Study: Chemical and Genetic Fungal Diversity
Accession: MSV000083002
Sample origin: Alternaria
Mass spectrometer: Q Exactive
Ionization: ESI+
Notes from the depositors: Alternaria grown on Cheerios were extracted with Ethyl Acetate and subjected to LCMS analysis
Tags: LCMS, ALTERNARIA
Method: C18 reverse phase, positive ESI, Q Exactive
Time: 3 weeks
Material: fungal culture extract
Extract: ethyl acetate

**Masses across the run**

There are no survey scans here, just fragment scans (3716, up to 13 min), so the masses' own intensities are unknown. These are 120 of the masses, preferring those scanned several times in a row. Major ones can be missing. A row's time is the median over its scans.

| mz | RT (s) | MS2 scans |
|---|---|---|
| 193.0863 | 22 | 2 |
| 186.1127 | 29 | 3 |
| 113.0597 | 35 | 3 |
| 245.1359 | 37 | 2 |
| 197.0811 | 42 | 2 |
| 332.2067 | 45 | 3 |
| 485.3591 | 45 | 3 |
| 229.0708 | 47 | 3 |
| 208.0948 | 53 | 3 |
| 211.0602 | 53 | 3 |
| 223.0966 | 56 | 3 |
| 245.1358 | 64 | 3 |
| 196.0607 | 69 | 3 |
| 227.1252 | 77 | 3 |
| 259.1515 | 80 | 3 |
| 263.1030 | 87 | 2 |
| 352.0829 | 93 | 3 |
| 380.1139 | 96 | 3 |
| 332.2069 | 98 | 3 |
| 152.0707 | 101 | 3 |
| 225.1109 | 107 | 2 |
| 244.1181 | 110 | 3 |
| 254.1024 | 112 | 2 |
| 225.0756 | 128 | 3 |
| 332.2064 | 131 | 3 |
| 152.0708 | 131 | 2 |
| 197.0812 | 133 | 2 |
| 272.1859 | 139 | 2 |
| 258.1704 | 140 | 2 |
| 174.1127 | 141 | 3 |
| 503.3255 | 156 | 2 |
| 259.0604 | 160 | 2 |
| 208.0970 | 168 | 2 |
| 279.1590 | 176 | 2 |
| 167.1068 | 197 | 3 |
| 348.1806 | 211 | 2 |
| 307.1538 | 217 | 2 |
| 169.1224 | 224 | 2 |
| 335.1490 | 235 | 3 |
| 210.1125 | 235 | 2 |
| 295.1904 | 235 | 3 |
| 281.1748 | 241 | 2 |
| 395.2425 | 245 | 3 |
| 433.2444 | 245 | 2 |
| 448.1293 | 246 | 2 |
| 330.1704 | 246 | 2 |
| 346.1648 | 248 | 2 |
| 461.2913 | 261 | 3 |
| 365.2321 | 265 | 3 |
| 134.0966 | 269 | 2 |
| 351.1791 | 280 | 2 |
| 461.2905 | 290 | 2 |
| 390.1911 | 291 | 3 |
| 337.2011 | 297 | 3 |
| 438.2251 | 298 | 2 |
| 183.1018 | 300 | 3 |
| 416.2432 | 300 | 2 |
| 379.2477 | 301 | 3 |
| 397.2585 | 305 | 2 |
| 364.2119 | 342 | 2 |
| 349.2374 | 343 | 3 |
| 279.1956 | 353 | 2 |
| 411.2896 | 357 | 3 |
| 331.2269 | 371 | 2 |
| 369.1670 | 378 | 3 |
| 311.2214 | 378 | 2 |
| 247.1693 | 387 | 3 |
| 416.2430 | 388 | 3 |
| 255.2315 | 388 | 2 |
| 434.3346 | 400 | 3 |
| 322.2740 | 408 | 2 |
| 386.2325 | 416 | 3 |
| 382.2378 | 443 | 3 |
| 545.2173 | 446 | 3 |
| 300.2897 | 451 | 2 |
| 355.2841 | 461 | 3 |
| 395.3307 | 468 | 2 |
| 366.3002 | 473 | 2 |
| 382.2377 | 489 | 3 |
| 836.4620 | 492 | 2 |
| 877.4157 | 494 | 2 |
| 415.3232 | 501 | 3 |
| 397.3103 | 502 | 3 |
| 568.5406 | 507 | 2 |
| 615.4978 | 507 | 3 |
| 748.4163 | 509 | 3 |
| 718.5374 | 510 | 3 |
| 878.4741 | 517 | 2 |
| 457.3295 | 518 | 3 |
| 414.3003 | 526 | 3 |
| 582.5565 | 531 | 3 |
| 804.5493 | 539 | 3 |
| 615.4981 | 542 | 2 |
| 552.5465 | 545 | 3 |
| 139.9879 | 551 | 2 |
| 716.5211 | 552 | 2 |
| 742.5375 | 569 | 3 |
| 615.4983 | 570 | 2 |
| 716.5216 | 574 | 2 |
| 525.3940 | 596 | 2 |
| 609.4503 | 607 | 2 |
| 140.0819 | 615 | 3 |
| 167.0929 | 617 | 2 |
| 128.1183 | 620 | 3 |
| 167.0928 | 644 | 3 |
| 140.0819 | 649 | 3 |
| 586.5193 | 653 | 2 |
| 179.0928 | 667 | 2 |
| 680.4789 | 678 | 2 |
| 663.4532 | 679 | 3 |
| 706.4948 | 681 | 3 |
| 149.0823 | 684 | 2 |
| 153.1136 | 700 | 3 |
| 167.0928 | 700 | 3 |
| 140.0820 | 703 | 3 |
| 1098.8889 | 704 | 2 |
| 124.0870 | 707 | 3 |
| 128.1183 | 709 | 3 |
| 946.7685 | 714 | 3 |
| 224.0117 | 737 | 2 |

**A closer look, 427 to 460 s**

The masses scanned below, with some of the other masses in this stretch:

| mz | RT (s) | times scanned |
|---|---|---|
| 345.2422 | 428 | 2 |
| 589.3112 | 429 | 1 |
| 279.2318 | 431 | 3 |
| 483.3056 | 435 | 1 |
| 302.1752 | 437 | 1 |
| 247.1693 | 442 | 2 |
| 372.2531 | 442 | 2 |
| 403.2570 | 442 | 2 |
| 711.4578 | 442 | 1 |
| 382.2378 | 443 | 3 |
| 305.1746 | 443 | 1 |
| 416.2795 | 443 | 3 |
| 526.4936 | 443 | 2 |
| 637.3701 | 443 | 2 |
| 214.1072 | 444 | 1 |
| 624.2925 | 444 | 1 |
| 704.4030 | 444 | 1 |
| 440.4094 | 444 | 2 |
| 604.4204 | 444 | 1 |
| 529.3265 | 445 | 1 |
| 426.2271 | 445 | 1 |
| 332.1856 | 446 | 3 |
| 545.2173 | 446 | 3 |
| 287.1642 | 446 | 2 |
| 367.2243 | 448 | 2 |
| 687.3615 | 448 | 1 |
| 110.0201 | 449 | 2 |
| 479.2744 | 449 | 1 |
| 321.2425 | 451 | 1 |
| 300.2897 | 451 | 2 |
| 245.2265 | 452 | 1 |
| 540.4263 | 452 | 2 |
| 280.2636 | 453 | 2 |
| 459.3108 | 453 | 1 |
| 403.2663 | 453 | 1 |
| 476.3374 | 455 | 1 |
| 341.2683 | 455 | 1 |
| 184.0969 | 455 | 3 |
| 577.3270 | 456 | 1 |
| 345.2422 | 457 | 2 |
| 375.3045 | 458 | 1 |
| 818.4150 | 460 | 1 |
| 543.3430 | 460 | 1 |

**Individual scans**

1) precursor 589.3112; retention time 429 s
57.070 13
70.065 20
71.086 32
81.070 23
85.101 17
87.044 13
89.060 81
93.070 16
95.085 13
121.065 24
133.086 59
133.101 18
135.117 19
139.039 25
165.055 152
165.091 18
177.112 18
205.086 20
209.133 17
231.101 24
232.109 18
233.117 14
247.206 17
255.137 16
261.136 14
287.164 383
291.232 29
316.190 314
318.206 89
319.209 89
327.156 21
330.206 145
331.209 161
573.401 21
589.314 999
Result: Low-mass fragments fit 139.039 C7H7O3+, 135.117 C10H15+, 121.065 C8H9O+, 89.060 C4H9O2+, 81.070 C6H9+, 71.086 C5H11+, 70.065 C4H8N+.

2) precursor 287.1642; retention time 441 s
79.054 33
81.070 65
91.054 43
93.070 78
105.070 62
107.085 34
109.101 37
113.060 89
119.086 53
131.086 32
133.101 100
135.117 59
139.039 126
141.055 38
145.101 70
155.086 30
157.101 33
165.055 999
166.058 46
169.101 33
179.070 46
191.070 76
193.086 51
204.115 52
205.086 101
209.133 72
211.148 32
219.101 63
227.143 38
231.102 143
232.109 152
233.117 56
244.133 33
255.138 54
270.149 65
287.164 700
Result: The ion is C18H23O3+. (p = 0.99).
Peak assignments: 81.070 C6H9+ | 91.054 C7H7+ | 93.070 C7H9+ | 105.070 C8H9+ | 113.060 C6H9O2+ | 119.086 C9H11+ | 135.117 C10H15+ | 139.039 C7H7O3+ | 145.101 C11H13+ | 165.055 C9H9O3+ | 179.070 C10H11O3+ | 191.070 C11H11O3+ (loss of C7H12) | 193.086 C11H13O3+ (loss of C7H10) | 205.086 C12H13O3+ (loss of C6H10) | 209.133 C16H17+ (loss of C2H6O3) | 219.101 C13H15O3+ (loss of C5H8) | 231.102 C14H15O3+ (loss of C4H8) | 232.109 C14H16O3+• | 233.117 C14H17O3+ (loss of C4H6) | 255.138 C17H19O2+ (loss of CH4O) | 287.164 C18H23O3+ precursor

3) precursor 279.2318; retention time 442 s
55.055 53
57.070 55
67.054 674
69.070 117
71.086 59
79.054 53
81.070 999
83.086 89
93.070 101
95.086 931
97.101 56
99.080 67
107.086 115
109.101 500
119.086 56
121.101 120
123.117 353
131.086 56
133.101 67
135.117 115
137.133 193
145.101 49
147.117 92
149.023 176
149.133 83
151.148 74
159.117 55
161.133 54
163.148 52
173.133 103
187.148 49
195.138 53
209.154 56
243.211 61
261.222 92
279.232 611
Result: The ion is C18H31O2+. (p = 1.00). Likely class: Fatty Acyls.
Peak assignments: 55.055 C4H7+ | 57.070 C4H9+ | 67.054 C5H7+ | 69.070 C5H9+ | 71.086 C5H11+ | 79.054 C6H7+ | 81.070 C6H9+ | 83.086 C6H11+ | 93.070 C7H9+ | 95.086 C7H11+ | 97.101 C7H13+ | 99.080 C6H11O+ | 107.086 C8H11+ | 109.101 C8H13+ | 119.086 C9H11+ | 123.117 C9H15+ | 131.086 C10H11+ | 135.117 C10H15+ | 137.133 C10H17+ | 145.101 C11H13+ | 149.133 C11H17+ | 151.148 C11H19+ | 161.133 C12H17+ | 163.148 C12H19+ | 195.138 C12H19O2+ (loss of C6H12) | 209.154 C13H21O2+ (loss of C5H10) | 243.211 C18H27+ (loss of 2 H2O) | 261.222 C18H29O+ (loss of H2O) | 279.232 C18H31O2+ precursor

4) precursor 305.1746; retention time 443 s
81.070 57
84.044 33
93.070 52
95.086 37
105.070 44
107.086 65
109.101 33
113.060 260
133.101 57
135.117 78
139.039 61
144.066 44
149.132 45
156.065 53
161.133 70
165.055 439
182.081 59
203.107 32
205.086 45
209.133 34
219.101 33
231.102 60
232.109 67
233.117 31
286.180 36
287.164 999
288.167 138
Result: The ion is C18H25O4+. (p = 1.00).
Peak assignments: 81.070 C6H9+ | 93.070 C7H9+ | 105.070 C8H9+ | 107.086 C8H11+ | 113.060 C6H9O2+ | 135.117 C10H15+ | 139.039 C7H7O3+ | 149.132 C11H17+ | 161.133 C12H17+ | 165.055 C9H9O3+ | 205.086 C12H13O3+ | 231.102 C14H15O3+ (loss of C4H10O) | 287.164 C18H23O3+ (loss of H2O)

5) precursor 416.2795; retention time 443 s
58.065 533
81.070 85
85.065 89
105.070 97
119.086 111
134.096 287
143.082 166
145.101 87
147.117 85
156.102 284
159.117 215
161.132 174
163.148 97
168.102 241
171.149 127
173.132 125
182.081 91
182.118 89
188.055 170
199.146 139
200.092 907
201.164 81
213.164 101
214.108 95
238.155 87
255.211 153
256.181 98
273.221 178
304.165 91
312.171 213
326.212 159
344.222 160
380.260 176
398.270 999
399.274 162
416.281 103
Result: C25H38NO4+; most likely C25H37NO4 as [M+H]+. No structure assigned. (p = 0.96).
Peak assignments: 58.065 C3H8N+ | 81.070 C6H9+ | 85.065 C5H9O+ | 105.070 C8H9+ | 119.086 C9H11+ | 134.096 C9H12N+ | 145.101 C11H13+ | 156.102 C8H14NO2+ | 159.117 C12H15+ | 161.132 C12H17+ | 163.148 C12H19+ | 168.102 C9H14NO2+ | 173.132 C13H17+ | 182.081 C9H12NO3+ | 182.118 C10H16NO2+ | 200.092 C9H14NO4+ | 201.164 C15H21+ | 213.164 C16H21+ | 214.108 C10H16NO4+ | 255.211 C19H27+ | 273.221 C19H29O+ | 326.212 C21H28NO2+ (loss of C4H10O2) | 344.222 C21H30NO3+ (loss of C4H8O) | 380.260 C25H34NO2+ (loss of 2 H2O) | 398.270 C25H36NO3+ (loss of H2O) | 416.281 C25H38NO4+ precursor
Possible structures for C25H37NO4 [M+H]+ (probability): CC1CC(C)C2C(C=CC(C3(C)OC3C)C2C(=O)C2=C(O)C(C(C)C)N(C)C2=O)C1, p=0.27 | something else, p=0.73

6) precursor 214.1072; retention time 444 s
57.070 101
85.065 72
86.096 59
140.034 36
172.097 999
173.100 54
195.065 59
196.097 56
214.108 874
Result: The ion is C10H16NO4+. May be an in-source fragment. (p = 1.00).
Peak assignments: 57.070 C4H9+ | 85.065 C5H9O+ | 86.096 C5H12N+ | 172.097 C8H14NO3+ (loss of C2H2O) | 196.097 C10H14NO3+ (loss of H2O) | 214.108 C10H16NO4+ precursor

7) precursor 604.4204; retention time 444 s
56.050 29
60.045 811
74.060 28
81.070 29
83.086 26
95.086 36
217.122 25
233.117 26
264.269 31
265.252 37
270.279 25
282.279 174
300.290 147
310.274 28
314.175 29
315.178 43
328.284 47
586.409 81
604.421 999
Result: Tentative composition C35H58NO7+. (p = 0.61).
Peak assignments: 60.045 C2H6NO+ | 95.086 C7H11+ | 265.252 C18H33O+ | 282.279 C18H36NO+ | 300.290 C18H38NO2+ | 328.284 C19H38NO3+ | 586.409 C35H56NO6+ (loss of H2O) | 604.421 C35H58NO7+ precursor

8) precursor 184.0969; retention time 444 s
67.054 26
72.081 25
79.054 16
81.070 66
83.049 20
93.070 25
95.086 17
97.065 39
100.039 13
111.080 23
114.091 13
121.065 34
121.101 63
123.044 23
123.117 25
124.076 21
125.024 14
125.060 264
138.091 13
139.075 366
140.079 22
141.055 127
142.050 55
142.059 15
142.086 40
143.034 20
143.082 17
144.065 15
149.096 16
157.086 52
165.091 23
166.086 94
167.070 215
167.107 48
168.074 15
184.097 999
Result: C9H14NO3+; most likely C9H13NO3 as [M+H]+. No structure assigned. (p = 0.92).
Peak assignments: 67.054 C5H7+ | 72.081 C4H10N+ | 79.054 C6H7+ | 81.070 C6H9+ | 83.049 C5H7O+ | 93.070 C7H9+ (loss of C2H5NO3) | 95.086 C7H11+ (loss of C2H3NO3) | 97.065 C6H9O+ (loss of C3H5NO2) | 111.080 C7H11O+ (loss of C2H3NO2) | 121.065 C8H9O+ (loss of CH5NO2) | 123.044 C7H7O2+ (loss of C2H7NO) | 124.076 C7H10NO+ (loss of C2H4O2) | 125.060 C7H9O2+ (loss of C2H5NO) | 139.075 C8H11O2+ (loss of CH3NO) | 141.055 C7H9O3+ (loss of C2H5N) | 142.050 C6H8NO3+ (loss of C3H6) | 142.086 C7H12NO2+ (loss of C2H2O) | 144.065 C6H10NO3+ (loss of C3H4) | 157.086 C8H13O3+ (loss of HCN) | 166.086 C9H12NO2+ (loss of H2O) | 167.070 C9H11O3+ (loss of NH3) | 184.097 C9H14NO3+ precursor
Possible structures for C9H13NO3 [M+H]+ (probability): 3-Aipta, CC(=O)C1=C(O)C(C(C)C)NC1=O, p=0.20 | something else, p=0.80

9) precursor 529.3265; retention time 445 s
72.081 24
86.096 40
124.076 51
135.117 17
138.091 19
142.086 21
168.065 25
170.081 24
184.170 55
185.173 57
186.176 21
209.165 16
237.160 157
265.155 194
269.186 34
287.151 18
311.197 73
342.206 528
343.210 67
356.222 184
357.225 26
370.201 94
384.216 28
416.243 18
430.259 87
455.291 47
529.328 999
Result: Low-mass fragments fit 124.076 C7H10NO+, 86.096 C5H12N+. Ranked ion formulas (unconfirmed): C30H45N2O6+ 0.47.

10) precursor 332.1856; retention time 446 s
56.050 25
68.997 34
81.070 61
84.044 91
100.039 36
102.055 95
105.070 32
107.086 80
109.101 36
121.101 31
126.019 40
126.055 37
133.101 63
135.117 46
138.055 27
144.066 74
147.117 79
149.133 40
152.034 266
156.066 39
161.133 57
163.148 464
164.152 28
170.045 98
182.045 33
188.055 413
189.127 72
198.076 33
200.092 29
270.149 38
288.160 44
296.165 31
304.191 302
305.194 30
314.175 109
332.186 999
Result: The ion is C19H26NO4+. (p = 1.00).
Peak assignments: 56.050 C3H6N+ | 68.997 C3HO2+ | 81.070 C6H9+ | 84.044 C4H6NO+ | 100.039 C4H6NO2+ | 102.055 C4H8NO2+ | 105.070 C8H9+ | 107.086 C8H11+ | 109.101 C8H13+ | 126.019 C5H4NO3+ | 126.055 C6H8NO2+ | 135.117 C10H15+ | 138.055 C7H8NO2+ | 144.066 C6H10NO3+ | 149.133 C11H17+ | 152.034 C7H6NO3+ | 156.066 C7H10NO3+ | 161.133 C12H17+ | 163.148 C12H19+ | 170.045 C7H8NO4+ | 182.045 C8H8NO4+ | 189.127 C13H17O+ | 198.076 C9H12NO4+ | 200.092 C9H14NO4+ | 270.149 C17H20NO2+ (loss of C2H6O2) | 288.160 C17H22NO3+ (loss of C2H4O) | 296.165 C19H22NO2+ (loss of 2 H2O) | 304.191 C18H26NO3+ (loss of CO) | 314.175 C19H24NO3+ (loss of H2O) | 332.186 C19H26NO4+ precursor

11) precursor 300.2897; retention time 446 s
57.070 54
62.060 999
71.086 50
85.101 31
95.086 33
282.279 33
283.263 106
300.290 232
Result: Level 2: Palmitoylethanolamide | C18H37NO2 | [M+H]+ | CCCCCCCCCCCCCCCC(=O)NCCO Lipid shorthand: NAE 16:0. Branching and double-bond position are not determined by this spectrum. Belongs to Organic acids and derivatives > Carboximidic acids and derivatives.
Peak assignments: 57.070 C4H9+ | 62.060 C2H8NO+ | 71.086 C5H11+ | 85.101 C6H13+ | 95.086 C7H11+ | 282.279 C18H36NO+ (loss of H2O) | 283.263 C18H35O2+ (loss of NH3) | 300.290 C18H38NO2+ precursor

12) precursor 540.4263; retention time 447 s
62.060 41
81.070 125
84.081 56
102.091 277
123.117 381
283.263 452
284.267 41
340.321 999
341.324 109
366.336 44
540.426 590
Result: The ion is C31H58NO6+. (p = 0.99). Likely class: Fatty Acyls.
Peak assignments: 62.060 C2H8NO+ | 81.070 C6H9+ | 84.081 C5H10N+ | 102.091 C5H12NO+ | 123.117 C9H15+ | 283.263 C18H35O2+ | 340.321 C21H42NO2+ | 366.336 C23H44NO2+ | 540.426 C31H58NO6+ precursor

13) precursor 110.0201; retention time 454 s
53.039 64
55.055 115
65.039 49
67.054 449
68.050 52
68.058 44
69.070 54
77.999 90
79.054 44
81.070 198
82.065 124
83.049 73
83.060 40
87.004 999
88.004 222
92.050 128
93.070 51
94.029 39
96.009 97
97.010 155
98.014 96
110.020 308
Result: Reads as inorganic or metal-containing ion. A better scan would help confirm this. (p = 0.89)

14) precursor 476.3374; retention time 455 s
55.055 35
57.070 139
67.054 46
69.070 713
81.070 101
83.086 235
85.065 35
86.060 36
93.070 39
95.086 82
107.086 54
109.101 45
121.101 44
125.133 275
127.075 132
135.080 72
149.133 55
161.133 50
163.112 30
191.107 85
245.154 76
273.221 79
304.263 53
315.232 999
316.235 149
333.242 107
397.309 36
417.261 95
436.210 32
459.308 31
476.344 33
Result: Tentative composition C28H46NO5+. (p = 0.79).
Peak assignments: 57.070 C4H9+ | 67.054 C5H7+ | 69.070 C5H9+ | 81.070 C6H9+ | 83.086 C6H11+ | 95.086 C7H11+ | 107.086 C8H11+ | 109.101 C8H13+ | 125.133 C9H17+ | 127.075 C7H11O2+ | 135.080 C9H11O+ | 149.133 C11H17+ | 161.133 C12H17+ | 191.107 C12H15O2+ | 245.154 C16H21O2+ | 273.221 C19H29O+ | 304.263 C20H34NO+ | 315.232 C21H31O2+ | 333.242 C21H33O3+

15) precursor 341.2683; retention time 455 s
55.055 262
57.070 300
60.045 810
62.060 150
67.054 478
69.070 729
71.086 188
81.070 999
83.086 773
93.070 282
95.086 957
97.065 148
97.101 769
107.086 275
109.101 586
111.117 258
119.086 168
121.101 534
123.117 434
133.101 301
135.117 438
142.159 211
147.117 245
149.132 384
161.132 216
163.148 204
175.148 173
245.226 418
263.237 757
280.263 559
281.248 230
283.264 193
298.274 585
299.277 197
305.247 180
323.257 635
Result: C20H37O4+; most likely C20H36O4 as [M+H]+. No structure assigned. (p = 0.70).
Peak assignments: 55.055 C4H7+ | 57.070 C4H9+ | 67.054 C5H7+ | 69.070 C5H9+ | 71.086 C5H11+ | 81.070 C6H9+ | 83.086 C6H11+ | 93.070 C7H9+ | 95.086 C7H11+ | 97.065 C6H9O+ | 97.101 C7H13+ | 107.086 C8H11+ | 109.101 C8H13+ | 111.117 C8H15+ | 119.086 C9H11+ | 123.117 C9H15+ | 135.117 C10H15+ | 149.132 C11H17+ | 161.132 C12H17+ | 163.148 C12H19+ | 175.148 C13H19+ | 245.226 C18H29+ | 263.237 C18H31O+ (loss of C2H6O3) | 281.248 C18H33O2+ (loss of C2H4O2) | 283.264 C18H35O2+ (loss of C2H2O2) | 305.247 C20H33O2+ (loss of 2 H2O) | 323.257 C20H35O3+ (loss of H2O)

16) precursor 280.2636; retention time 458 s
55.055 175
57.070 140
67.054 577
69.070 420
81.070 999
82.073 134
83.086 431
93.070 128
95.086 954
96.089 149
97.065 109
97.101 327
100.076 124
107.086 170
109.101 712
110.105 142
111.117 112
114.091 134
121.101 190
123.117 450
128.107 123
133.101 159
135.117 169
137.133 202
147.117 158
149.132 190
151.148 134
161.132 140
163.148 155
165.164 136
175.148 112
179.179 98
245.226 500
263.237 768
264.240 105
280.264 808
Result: Tentatively the lipid FA 18:2 amide (C18H33NO, [M+H]+). (p = 0.66).
Peak assignments: 55.055 C4H7+ | 57.070 C4H9+ | 67.054 C5H7+ | 69.070 C5H9+ | 81.070 C6H9+ | 83.086 C6H11+ | 93.070 C7H9+ | 95.086 C7H11+ | 97.065 C6H9O+ | 97.101 C7H13+ | 100.076 C5H10NO+ | 107.086 C8H11+ | 109.101 C8H13+ | 111.117 C8H15+ | 114.091 C6H12NO+ | 123.117 C9H15+ | 128.107 C7H14NO+ | 135.117 C10H15+ | 137.133 C10H17+ | 149.132 C11H17+ | 151.148 C11H19+ | 163.148 C12H19+ | 165.164 C12H21+ | 179.179 C13H23+ | 245.226 C18H29+ (loss of H2O + NH3) | 263.237 C18H31O+ (loss of NH3) | 280.264 C18H34NO+ precursor

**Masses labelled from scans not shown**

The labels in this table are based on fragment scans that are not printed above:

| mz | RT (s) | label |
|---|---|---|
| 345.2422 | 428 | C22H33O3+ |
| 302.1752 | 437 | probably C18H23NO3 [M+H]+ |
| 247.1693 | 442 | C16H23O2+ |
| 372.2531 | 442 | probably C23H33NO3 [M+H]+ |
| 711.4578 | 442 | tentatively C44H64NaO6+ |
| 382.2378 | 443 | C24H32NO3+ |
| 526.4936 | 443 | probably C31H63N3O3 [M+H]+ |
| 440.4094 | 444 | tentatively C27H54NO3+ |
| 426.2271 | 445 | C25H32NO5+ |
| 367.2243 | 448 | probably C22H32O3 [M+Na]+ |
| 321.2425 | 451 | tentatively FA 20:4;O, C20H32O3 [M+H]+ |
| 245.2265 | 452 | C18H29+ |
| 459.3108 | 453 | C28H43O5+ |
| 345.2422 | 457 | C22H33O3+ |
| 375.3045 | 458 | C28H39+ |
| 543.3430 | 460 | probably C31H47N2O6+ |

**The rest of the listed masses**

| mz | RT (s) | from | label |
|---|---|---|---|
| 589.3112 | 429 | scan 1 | no label |
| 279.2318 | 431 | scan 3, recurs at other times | C18H31O2+ (perhaps background, or a peak's tail) |
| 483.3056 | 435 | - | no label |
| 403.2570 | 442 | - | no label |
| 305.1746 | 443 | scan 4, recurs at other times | C18H25O4+ (perhaps background, or a peak's tail) |
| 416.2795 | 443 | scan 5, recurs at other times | probably C25H37NO4 [M+H]+ (perhaps background, or a peak's tail) |
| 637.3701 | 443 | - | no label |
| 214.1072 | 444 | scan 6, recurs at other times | C10H16NO4+ (perhaps background, or a peak's tail) |
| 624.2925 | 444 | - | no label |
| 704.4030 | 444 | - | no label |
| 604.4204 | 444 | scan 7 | tentatively C35H58NO7+ |
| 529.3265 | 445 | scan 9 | no label |
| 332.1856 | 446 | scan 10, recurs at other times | C19H26NO4+ (perhaps background, or a peak's tail) |
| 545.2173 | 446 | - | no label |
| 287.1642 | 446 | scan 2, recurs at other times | C18H23O3+ (perhaps background, or a peak's tail) |
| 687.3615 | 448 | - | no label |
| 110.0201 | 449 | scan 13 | probably an inorganic or metal-containing ion |
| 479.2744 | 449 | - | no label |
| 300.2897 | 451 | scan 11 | putatively Palmitoylethanolamide or an isomer, C18H37NO2 [M+H]+ |
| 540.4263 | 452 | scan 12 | C31H58NO6+ |
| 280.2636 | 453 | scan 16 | tentatively FA 18:2 amide, C18H33NO [M+H]+ |
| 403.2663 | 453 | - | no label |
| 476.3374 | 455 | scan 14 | tentatively C28H46NO5+ |
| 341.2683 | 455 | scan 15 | probably C20H36O4 [M+H]+ |
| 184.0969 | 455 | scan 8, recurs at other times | probably C9H13NO3 [M+H]+ (perhaps background, or a peak's tail) |
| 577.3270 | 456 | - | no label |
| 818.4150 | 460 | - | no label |